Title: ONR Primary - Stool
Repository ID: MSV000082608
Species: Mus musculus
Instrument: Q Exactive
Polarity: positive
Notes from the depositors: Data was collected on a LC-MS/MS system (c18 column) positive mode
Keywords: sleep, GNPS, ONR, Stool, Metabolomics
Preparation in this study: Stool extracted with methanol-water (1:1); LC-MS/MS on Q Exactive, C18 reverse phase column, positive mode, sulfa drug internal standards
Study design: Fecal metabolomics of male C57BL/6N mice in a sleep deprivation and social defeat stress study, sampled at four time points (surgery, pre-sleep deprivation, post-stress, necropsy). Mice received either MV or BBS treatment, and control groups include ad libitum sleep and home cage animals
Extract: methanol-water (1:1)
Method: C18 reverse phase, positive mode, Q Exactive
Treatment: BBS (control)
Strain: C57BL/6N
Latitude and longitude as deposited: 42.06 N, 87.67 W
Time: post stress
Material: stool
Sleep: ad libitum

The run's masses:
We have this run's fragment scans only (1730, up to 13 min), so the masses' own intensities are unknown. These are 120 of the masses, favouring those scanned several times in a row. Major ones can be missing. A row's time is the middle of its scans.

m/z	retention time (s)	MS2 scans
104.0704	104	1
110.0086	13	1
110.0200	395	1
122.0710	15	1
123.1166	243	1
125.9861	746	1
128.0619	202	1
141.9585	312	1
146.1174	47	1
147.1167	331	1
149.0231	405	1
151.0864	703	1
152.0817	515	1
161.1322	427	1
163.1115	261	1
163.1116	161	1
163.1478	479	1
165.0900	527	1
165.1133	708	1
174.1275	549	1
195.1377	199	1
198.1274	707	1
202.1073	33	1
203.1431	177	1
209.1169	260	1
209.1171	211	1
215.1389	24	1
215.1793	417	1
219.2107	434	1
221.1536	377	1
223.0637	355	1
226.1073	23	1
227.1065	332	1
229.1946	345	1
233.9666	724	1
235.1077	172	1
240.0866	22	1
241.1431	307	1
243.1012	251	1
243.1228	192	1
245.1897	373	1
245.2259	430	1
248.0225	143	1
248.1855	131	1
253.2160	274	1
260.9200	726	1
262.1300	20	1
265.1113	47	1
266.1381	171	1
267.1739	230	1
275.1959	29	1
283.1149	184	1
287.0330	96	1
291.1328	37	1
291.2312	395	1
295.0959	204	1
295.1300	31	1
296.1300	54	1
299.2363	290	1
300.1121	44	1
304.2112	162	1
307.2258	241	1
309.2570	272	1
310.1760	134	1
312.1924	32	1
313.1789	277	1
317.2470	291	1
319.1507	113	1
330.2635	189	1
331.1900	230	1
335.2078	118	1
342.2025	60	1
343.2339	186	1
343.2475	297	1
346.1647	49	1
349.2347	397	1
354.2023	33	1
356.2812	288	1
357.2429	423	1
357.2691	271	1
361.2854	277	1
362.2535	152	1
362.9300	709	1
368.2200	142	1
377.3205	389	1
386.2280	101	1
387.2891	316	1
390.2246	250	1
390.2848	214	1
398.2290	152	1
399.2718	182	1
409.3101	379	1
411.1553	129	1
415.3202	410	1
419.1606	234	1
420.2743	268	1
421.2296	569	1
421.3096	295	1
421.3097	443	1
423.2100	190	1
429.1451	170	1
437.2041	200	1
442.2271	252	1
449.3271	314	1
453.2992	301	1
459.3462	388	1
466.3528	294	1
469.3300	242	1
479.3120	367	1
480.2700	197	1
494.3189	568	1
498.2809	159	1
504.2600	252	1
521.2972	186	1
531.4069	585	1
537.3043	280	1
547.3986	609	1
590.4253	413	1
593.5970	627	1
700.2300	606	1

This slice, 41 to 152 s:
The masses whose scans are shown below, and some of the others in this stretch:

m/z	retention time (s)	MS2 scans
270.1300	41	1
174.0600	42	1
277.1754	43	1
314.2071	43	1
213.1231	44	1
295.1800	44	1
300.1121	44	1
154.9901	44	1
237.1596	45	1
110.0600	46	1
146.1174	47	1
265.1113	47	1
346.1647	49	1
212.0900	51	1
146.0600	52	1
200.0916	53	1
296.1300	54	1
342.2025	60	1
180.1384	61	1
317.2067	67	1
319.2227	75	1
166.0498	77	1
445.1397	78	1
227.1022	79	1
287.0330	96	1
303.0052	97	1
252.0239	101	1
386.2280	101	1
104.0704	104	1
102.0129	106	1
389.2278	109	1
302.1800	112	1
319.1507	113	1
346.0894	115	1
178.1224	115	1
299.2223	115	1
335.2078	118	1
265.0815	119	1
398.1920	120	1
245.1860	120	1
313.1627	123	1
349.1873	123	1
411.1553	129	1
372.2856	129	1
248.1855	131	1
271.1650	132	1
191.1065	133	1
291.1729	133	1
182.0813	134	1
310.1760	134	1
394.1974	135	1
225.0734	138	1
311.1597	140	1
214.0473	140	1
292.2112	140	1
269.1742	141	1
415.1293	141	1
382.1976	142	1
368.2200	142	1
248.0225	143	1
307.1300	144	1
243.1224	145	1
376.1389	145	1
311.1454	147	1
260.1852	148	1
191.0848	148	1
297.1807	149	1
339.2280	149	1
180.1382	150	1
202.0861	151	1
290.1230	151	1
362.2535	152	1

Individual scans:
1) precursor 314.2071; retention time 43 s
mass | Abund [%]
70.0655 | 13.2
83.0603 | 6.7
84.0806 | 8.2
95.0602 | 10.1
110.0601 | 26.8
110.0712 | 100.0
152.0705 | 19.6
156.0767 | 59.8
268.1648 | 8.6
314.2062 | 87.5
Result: Ion C15H28N3O4+, likely [M+H]+ of C15H27N3O4; structure open. A better scan would help confirm this. Estimated probability 0.74.
Peaks:
m/z 314.2062 precursor
m/z 268.1648 C13H22N3O3+
m/z 156.0767 C6H10N3O2+
m/z 152.0705 C8H10NO2+
m/z 110.0712 C5H8N3+
m/z 110.0601 C6H8NO+
m/z 95.0602 C5H7N2+
m/z 84.0806 C5H10N+
m/z 83.0603 C4H7N2+
m/z 70.0655 C4H8N+

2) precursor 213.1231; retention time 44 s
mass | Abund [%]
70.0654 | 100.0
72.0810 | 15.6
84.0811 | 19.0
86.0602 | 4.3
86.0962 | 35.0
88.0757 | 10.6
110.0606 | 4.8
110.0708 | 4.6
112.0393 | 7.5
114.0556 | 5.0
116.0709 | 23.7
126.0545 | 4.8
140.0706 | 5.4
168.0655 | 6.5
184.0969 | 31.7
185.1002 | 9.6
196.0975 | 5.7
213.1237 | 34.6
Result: [M+H]+ of C10H16N2O3; a weak lead is Pro-Pro, O=C(O)C1CCCN1C(=O)C1CCCN1 or something close to it. Estimated probability 0.53. Class: Carboxylic acids and derivatives.
Peaks:
m/z 213.1237 precursor
m/z 196.0975 C10H14NO3+
m/z 184.0969 C9H14NO3+
m/z 168.0655 C8H10NO3+
m/z 140.0706 C7H10NO2+
m/z 126.0545 C6H8NO2+
m/z 116.0709 C5H10NO2+
m/z 114.0556 C5H8NO2+
m/z 112.0393 C5H6NO2+
m/z 110.0606 C6H8NO+
m/z 88.0757 C4H10NO+
m/z 86.0962 C5H12N+
m/z 86.0602 C4H8NO+
m/z 84.0811 C5H10N+
m/z 72.0810 C4H10N+
m/z 70.0654 C4H8N+

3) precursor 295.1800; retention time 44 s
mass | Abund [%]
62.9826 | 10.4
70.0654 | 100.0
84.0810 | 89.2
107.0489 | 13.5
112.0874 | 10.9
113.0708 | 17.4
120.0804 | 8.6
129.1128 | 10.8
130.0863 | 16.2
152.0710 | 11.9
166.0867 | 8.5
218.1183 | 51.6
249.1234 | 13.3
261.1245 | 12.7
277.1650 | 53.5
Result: Fragments with one fitting formula: 130.0863 C6H12NO2+, 129.1128 C5H13N4+, 120.0804 C8H10N+, 113.0708 C5H9N2O+, 107.0489 C7H7O+, 84.0810 C5H10N+, 70.0654 C4H8N+. Often a marker: 84.0810 (lysine or pipecolate immonium), 70.0654 (proline immonium); isomers are possible. No formula scored well. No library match.

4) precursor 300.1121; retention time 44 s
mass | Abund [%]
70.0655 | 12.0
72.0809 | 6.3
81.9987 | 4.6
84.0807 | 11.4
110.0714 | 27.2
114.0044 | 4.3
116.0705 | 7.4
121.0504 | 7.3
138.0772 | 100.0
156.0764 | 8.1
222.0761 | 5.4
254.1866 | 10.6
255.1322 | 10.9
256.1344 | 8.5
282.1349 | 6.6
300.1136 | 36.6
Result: Best ion formula, uncertain: C11H18N5O3S+. A better scan would help confirm this. Estimated probability 0.73.
Peaks:
m/z 300.1136 precursor
m/z 255.1322 C10H17N5O3+•
m/z 156.0764 C6H10N3O2+
m/z 138.0772 C5H8N5+
m/z 121.0504 C5H5N4+
m/z 116.0705 C5H10NO2+
m/z 110.0714 C5H8N3+
m/z 84.0807 C5H10N+
m/z 72.0809 C4H10N+
m/z 70.0655 C4H8N+
Possible structures for C11H17N5O3S [M+H]+ (probability):
CSCC1OC(n2cnc3c2NCN=C3N)C(O)C1O (in silico), p=12%
other, p=88%

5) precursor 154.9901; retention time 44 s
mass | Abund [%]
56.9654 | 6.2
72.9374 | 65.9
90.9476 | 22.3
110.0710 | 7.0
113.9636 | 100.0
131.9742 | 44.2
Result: Reads as inorganic or metal-containing ion. Estimated probability 0.80.

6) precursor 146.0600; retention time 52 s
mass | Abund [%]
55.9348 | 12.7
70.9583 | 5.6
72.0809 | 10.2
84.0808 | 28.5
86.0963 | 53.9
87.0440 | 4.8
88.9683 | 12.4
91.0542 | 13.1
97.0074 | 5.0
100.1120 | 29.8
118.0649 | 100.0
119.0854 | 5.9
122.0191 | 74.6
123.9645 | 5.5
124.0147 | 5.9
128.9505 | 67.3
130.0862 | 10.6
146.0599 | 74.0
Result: The ion is C9H8NO+. A better scan would help confirm this. Some main peaks are unassigned, so the spectrum may be mixed.

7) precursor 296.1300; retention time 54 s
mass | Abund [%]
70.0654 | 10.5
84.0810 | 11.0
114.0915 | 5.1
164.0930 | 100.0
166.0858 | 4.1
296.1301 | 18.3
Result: Fragments with one fitting formula: 164.0930 C7H10N5+, 114.0915 C6H12NO+, 84.0810 C5H10N+, 70.0654 C4H8N+. No formula scored well. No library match.

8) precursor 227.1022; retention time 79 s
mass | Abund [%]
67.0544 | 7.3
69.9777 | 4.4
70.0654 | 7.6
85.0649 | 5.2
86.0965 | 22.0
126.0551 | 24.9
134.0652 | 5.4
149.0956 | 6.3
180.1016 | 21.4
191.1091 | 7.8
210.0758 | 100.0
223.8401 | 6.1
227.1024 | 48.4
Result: [M+H]+ of C10H14N2O4; a weak lead is Porphobilinogen, NCc1[nH]cc(CCC(=O)O)c1CC(=O)O or something close to it. Estimated probability 0.56.
Peaks:
m/z 227.1024 precursor
m/z 210.0758 C10H12NO4+
m/z 126.0551 C6H8NO2+
m/z 86.0965 C5H12N+
m/z 85.0649 C5H9O+
m/z 70.0654 C4H8N+
m/z 67.0544 C5H7+
Possible structures for C10H14N2O4 [M+H]+ (probability):
Porphobilinogen, NCc1[nH]cc(CCC(=O)O)c1CC(=O)O, p=46%
5-amino-2-(furan-2-ylmethylamino)-5-oxopentanoic acid, NC(=O)CCC(NCc1ccco1)C(=O)O, p=8%
other, p=46%

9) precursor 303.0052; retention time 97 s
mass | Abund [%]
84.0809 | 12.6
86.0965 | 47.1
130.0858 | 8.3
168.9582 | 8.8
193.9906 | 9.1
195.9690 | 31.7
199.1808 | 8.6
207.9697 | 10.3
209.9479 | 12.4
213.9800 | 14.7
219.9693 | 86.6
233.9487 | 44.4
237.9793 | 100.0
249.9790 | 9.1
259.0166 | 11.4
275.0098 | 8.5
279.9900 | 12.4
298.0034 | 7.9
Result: Reads as inorganic or metal-containing ion. Estimated probability 0.80.

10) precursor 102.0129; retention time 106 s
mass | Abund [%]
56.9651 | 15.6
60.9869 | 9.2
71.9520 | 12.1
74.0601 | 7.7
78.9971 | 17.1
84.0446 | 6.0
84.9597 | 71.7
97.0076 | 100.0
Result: Reads as inorganic or metal-containing ion. Estimated probability 0.80.

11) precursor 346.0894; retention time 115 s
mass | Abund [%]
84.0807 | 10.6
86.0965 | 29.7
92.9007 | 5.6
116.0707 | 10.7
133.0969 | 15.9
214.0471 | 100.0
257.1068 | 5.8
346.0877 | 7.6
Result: Mass differences fit C5H8O4 to 214.0471. Fragments with one fitting formula: 133.0969 C5H13N2O2+, 116.0707 C5H10NO2+, 86.0965 C5H12N+, 84.0807 C5H10N+. Often a marker: 86.0965 (leucine or isoleucine immonium); isomers are possible. No formula scored well. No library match.

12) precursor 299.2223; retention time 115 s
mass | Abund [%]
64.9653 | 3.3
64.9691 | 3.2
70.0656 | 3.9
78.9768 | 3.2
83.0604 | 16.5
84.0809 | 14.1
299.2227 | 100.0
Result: Ranked ion formulas (unconfirmed): C18H27N4+, score 0.53. The first would be C18H26N4 as [M+H]+. Assuming C18H27N4+: peaks explained: 84.0809 C5H10N+, 83.0604 C4H7N2+, 70.0656 C4H8N+. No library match.

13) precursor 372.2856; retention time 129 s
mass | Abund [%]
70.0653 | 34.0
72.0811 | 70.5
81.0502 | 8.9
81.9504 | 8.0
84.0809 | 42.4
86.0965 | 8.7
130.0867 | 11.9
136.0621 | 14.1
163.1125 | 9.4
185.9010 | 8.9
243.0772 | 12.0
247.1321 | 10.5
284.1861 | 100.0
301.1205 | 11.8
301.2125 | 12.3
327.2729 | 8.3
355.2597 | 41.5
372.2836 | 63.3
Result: Mass differences fit NH3 to 355.2597. Ranked ion formulas (unconfirmed): C19H38N3O4+, score 0.91. The first would be C19H37N3O4 as [M+H]+. Assuming C19H38N3O4+: fragments: 355.2597 C19H35N2O4+, 301.2125 C15H29N2O4+, 284.1861 C15H26NO4+, 163.1125 C11H15O+, 130.0867 C6H12NO2+, 86.0965 C5H12N+, 84.0809 C5H10N+, 72.0811 C4H10N+, 70.0653 C4H8N+. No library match.

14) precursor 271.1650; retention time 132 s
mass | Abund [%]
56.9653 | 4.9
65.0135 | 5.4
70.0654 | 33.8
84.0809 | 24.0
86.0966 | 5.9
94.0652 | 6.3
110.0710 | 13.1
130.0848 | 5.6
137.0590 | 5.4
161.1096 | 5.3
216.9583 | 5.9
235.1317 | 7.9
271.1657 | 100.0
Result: Ion C13H23N2O4+, likely [M+H]+ of C13H22N2O4; structure open. Estimated probability 0.74.
Peaks:
m/z 271.1657 precursor
m/z 137.0590 C8H9O2+
m/z 94.0652 C6H8N+
m/z 86.0966 C5H12N+
m/z 84.0809 C5H10N+
m/z 70.0654 C4H8N+
m/z 65.0135 C3HN2+

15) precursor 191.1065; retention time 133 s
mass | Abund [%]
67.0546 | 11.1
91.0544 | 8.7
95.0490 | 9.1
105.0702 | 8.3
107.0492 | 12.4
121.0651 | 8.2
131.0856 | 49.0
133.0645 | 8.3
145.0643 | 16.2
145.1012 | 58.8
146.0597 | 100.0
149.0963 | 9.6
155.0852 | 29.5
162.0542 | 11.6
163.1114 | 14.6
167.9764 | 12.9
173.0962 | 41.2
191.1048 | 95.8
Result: Mass differences fit H2O to 173.0962, 2 H2O to 155.0852, CH2O2 to 145.1012, C2H4O2 to 131.0856. Fragments with one fitting formula: 163.1114 C11H15O+, 149.0963 C10H13O+, 145.1012 C11H13+, 131.0856 C10H11+, 121.0651 C8H9O+, 107.0492 C7H7O+, 105.0702 C8H9+, 95.0490 C6H7O+, 91.0544 C7H7+, 67.0546 C5H7+. No formula scored well. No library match.

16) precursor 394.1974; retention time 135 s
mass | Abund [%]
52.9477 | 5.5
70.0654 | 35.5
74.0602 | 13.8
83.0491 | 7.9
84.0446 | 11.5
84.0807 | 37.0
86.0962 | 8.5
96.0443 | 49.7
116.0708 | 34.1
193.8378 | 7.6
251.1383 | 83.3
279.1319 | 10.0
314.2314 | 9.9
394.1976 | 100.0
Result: Ion C19H28N3O6+, likely [M+H]+ of C19H27N3O6; structure open. A better scan would help confirm this. Estimated probability 0.87.
Peaks:
m/z 394.1976 precursor
m/z 251.1383 C13H19N2O3+
m/z 116.0708 C5H10NO2+
m/z 96.0443 C5H6NO+
m/z 86.0962 C5H12N+
m/z 84.0807 C5H10N+
m/z 84.0446 C4H6NO+
m/z 83.0491 C5H7O+
m/z 74.0602 C3H8NO+
m/z 70.0654 C4H8N+
Possible structures for C19H27N3O6 [M+H]+ (probability):
Ile-Phe-Asp, CCC(C)C(N)C(=O)NC(Cc1ccccc1)C(=O)NC(CC(=O)O)C(=O)O, p=41%
Leu-Phe-Asp, CC(C)CC(N)C(=O)NC(Cc1ccccc1)C(=O)NC(CC(=O)O)C(=O)O, p=7%
other, p=52%

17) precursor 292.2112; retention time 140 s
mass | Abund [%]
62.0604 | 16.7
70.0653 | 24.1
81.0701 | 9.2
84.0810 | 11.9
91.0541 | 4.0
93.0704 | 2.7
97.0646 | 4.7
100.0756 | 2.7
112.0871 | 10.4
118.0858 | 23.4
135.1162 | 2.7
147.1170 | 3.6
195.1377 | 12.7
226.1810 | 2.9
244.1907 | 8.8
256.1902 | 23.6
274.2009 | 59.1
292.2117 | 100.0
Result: Ion C14H30NO5+, likely [M+H]+ of C14H29NO5; structure open. Estimated probability 0.90.
Peaks:
m/z 292.2117 precursor
m/z 274.2009 C14H28NO4+
m/z 256.1902 C14H26NO3+
m/z 244.1907 C13H26NO3+
m/z 226.1810 C13H24NO2+
m/z 195.1377 C12H19O2+
m/z 147.1170 C11H15+
m/z 135.1162 C10H15+
m/z 118.0858 C5H12NO2+
m/z 100.0756 C5H10NO+
m/z 97.0646 C6H9O+
m/z 93.0704 C7H9+
m/z 91.0541 C7H7+
m/z 84.0810 C5H10N+
m/z 81.0701 C6H9+
m/z 70.0653 C4H8N+
m/z 62.0604 C2H8NO+

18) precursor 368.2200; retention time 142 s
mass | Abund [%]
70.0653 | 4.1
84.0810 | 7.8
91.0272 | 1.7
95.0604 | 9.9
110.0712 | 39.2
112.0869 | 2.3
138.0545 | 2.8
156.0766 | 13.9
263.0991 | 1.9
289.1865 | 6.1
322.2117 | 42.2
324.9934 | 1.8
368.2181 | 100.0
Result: Fragments with one fitting formula: 156.0766 C6H10N3O2+, 112.0869 C5H10N3+, 110.0712 C5H8N3+, 95.0604 C5H7N2+, 84.0810 C5H10N+, 70.0653 C4H8N+. Often a marker: 110.0712 (histidine immonium), 84.0810 (lysine or pipecolate immonium); isomers are possible. No formula scored well. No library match.

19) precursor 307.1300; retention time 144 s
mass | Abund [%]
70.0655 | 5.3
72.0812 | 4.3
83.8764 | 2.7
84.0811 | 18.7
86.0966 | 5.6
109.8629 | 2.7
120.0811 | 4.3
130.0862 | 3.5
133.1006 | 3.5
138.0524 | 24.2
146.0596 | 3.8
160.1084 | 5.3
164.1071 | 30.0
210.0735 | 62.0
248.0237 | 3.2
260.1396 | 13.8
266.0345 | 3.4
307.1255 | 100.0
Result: Fragments with one fitting formula: 164.1071 C10H14NO+, 133.1006 C10H13+, 130.0862 C6H12NO2+, 120.0811 C8H10N+, 86.0966 C5H12N+, 84.0811 C5H10N+, 72.0812 C4H10N+, 70.0655 C4H8N+. Often a marker: 84.0811 (lysine or pipecolate immonium); isomers are possible. No formula scored well. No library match.

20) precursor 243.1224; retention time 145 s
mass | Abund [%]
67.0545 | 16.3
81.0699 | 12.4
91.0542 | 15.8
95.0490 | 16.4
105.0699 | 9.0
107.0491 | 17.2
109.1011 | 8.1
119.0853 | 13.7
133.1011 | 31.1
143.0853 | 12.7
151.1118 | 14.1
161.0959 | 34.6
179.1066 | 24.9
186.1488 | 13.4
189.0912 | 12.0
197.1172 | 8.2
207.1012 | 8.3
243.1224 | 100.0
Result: C12H19O5+ fits the precursor's mass; [M+H]+ of C12H18O5. Structure not assigned.
Peaks:
m/z 243.1224 precursor
m/z 207.1012 C12H15O3+
m/z 197.1172 C11H17O3+
m/z 189.0912 C12H13O2+
m/z 179.1066 C11H15O2+
m/z 161.0959 C11H13O+
m/z 151.1118 C10H15O+
m/z 143.0853 C11H11+
m/z 133.1011 C10H13+
m/z 119.0853 C9H11+
m/z 109.1011 C8H13+
m/z 107.0491 C7H7O+
m/z 105.0699 C8H9+
m/z 95.0490 C6H7O+
m/z 91.0542 C7H7+
m/z 81.0699 C6H9+
m/z 67.0545 C5H7+

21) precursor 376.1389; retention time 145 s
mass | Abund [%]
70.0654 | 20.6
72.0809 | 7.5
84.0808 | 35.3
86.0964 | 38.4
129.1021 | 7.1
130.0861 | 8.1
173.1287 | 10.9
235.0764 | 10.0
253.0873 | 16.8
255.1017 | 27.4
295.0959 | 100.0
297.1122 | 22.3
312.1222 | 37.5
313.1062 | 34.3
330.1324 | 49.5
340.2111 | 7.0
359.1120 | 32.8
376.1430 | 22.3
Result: The ion is C19H22NO7+. Estimated probability 0.98.
Peaks:
m/z 376.1430 precursor
m/z 359.1120 C19H19O7+
m/z 330.1324 C18H20NO5+
m/z 313.1062 C18H17O5+
m/z 312.1222 C18H18NO4+
m/z 297.1122 C18H17O4+
m/z 295.0959 C18H15O4+
m/z 255.1017 C16H15O3+
m/z 130.0861 C6H12NO2+
m/z 86.0964 C5H12N+
m/z 84.0808 C5H10N+
m/z 72.0809 C4H10N+
m/z 70.0654 C4H8N+

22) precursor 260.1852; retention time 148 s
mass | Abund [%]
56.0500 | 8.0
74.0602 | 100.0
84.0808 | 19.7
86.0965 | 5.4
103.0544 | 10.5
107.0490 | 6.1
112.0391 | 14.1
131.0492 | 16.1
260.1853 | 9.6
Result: Best ion formula, uncertain: C13H26NO4+. Estimated probability 0.86.
Peaks:
m/z 260.1853 precursor
m/z 131.0492 C9H7O+
m/z 112.0391 C5H6NO2+
m/z 107.0490 C7H7O+
m/z 103.0544 C8H7+
m/z 86.0965 C5H12N+
m/z 84.0808 C5H10N+
m/z 74.0602 C3H8NO+
m/z 56.0500 C3H6N+

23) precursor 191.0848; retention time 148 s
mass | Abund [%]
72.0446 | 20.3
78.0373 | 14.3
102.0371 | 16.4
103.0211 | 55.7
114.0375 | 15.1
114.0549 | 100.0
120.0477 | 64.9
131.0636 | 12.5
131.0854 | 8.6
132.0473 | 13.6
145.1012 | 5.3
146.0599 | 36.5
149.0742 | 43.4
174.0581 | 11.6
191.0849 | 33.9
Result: Ion C7H15N2O2S+, likely [M+H]+ of C7H14N2O2S; structure open. Estimated probability 0.89. Class: Carboxylic acids and derivatives.
Peaks:
m/z 191.0849 precursor
m/z 174.0581 C7H12NO2S+
m/z 149.0742 C5H13N2OS+
m/z 132.0473 C5H10NOS+
m/z 131.0636 C5H11N2S+
m/z 120.0477 C4H10NOS+
m/z 114.0549 C5H8NO2+
m/z 114.0375 C5H8NS+
m/z 103.0211 C4H7OS+
m/z 102.0371 C4H8NS+
m/z 78.0373 C2H8NS+
m/z 72.0446 C3H6NO+
Possible structures for C7H14N2O2S [M+H]+ (probability):
S-[2-(3-aminopropanoylamino)ethyl] ethanethioate, CC(=O)SCCNC(=O)CCN, p=38%
CC(=O)NCCC(=O)SCCN (in silico), p=4%
other, p=58%

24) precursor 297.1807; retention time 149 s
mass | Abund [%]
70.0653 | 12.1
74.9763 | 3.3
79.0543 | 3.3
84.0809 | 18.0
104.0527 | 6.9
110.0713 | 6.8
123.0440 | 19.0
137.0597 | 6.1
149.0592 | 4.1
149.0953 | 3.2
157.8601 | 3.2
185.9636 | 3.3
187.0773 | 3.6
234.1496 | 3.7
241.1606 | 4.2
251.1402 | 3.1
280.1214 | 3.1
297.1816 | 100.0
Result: The ion is C15H25N2O4+. Estimated probability 0.99.
Peaks:
m/z 297.1816 precursor
m/z 234.1496 C14H20NO2+
m/z 149.0953 C10H13O+
m/z 149.0592 C9H9O2+
m/z 137.0597 C8H9O2+
m/z 123.0440 C7H7O2+
m/z 84.0809 C5H10N+
m/z 79.0543 C6H7+
m/z 70.0653 C4H8N+

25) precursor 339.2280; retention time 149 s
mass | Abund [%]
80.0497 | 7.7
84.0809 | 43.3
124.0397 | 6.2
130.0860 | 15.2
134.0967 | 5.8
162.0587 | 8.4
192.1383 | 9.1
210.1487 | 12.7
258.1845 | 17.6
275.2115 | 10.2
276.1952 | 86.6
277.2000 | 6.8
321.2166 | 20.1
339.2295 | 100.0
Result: Best ion formula, uncertain: C18H31N2O4+. Estimated probability 0.64.
Peaks:
m/z 339.2295 precursor
m/z 321.2166 C18H29N2O3+
m/z 276.1952 C17H26NO2+
m/z 275.2115 C17H27N2O+
m/z 258.1845 C17H24NO+
m/z 210.1487 C12H20NO2+
m/z 192.1383 C12H18NO+
m/z 134.0967 C9H12N+
m/z 130.0860 C6H12NO2+
m/z 124.0397 C6H6NO2+
m/z 84.0809 C5H10N+
m/z 80.0497 C5H6N+
Possible structures for C18H30N2O4 [M+H]+ (probability):
NC(CCCCn1cccc1CCCCCCCC(=O)O)C(=O)O (in silico), p=16%
other, p=84%

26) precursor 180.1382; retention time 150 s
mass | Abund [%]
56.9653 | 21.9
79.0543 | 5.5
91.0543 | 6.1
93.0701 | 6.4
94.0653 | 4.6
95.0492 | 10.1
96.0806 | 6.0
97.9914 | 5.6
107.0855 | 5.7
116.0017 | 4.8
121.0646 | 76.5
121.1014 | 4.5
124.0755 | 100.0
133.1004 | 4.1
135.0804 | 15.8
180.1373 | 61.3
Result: The ion is C11H18NO+. Estimated probability 0.96.
Peaks:
m/z 180.1373 precursor
m/z 135.0804 C9H11O+
m/z 133.1004 C10H13+
m/z 124.0755 C7H10NO+
m/z 121.1014 C9H13+
m/z 121.0646 C8H9O+
m/z 107.0855 C8H11+
m/z 96.0806 C6H10N+
m/z 95.0492 C6H7O+
m/z 94.0653 C6H8N+
m/z 93.0701 C7H9+
m/z 91.0543 C7H7+
m/z 79.0543 C6H7+

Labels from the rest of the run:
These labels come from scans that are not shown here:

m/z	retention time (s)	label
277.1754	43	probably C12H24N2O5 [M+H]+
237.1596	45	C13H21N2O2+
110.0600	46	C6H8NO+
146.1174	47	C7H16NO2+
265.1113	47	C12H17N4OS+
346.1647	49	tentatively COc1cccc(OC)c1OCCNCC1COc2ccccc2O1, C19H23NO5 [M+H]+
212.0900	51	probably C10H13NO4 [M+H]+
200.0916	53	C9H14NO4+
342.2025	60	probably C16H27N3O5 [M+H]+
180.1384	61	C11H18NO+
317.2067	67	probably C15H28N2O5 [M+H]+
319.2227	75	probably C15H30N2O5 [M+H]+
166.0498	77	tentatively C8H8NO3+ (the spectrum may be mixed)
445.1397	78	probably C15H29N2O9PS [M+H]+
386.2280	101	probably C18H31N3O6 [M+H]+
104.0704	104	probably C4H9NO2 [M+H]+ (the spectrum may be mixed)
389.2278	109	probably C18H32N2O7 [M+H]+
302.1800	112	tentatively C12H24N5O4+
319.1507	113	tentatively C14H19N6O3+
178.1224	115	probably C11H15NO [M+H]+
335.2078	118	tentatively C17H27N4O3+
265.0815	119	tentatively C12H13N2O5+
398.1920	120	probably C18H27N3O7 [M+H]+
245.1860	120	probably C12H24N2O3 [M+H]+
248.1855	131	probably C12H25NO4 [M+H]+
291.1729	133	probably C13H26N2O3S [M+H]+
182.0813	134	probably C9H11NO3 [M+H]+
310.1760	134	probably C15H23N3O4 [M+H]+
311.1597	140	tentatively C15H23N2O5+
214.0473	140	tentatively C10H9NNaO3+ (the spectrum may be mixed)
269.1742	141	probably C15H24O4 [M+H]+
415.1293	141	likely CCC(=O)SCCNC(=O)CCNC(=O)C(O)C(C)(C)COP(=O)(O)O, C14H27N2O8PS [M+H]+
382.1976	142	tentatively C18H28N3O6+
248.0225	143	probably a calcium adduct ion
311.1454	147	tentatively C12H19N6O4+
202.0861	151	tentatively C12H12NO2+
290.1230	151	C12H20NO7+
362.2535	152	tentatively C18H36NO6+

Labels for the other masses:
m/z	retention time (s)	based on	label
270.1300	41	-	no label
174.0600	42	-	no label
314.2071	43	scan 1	probably C15H27N3O4 [M+H]+
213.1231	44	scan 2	tentatively Pro-Pro or an isomer, C10H16N2O3 [M+H]+
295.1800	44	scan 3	no label
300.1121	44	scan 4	tentatively C11H18N5O3S+
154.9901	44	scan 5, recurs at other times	probably an inorganic or metal-containing ion (perhaps background, or a peak's tail)
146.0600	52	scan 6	probably C9H8NO+ (the spectrum may be mixed)
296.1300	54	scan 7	no label
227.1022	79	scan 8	tentatively Porphobilinogen or an isomer, C10H14N2O4 [M+H]+
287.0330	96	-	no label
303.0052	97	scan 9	probably an inorganic or metal-containing ion
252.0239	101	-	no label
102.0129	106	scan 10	probably an inorganic or metal-containing ion
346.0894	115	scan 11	no label
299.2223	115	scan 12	no label
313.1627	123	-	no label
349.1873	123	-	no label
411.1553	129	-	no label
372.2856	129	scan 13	no label
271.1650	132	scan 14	probably C13H22N2O4 [M+H]+
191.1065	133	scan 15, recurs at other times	no label (perhaps background, or a peak's tail)
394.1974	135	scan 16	probably C19H27N3O6 [M+H]+
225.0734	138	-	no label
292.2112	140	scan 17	probably C14H29NO5 [M+H]+
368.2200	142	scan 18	no label
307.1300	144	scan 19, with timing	probably [M+K]+ of the molecule that gives 269.1742 (C15H24O4)
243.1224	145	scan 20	probably C12H18O5 [M+H]+
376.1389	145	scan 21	C19H22NO7+
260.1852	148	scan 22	tentatively C13H26NO4+
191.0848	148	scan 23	probably C7H14N2O2S [M+H]+
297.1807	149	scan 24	C15H25N2O4+
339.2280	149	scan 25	tentatively C18H31N2O4+
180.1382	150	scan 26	C11H18NO+

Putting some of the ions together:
- At 141 s, 2 masses probably come from one molecule, C15H24O4: 269.1742 [M+H]+ and 307.1300 [M+K]+.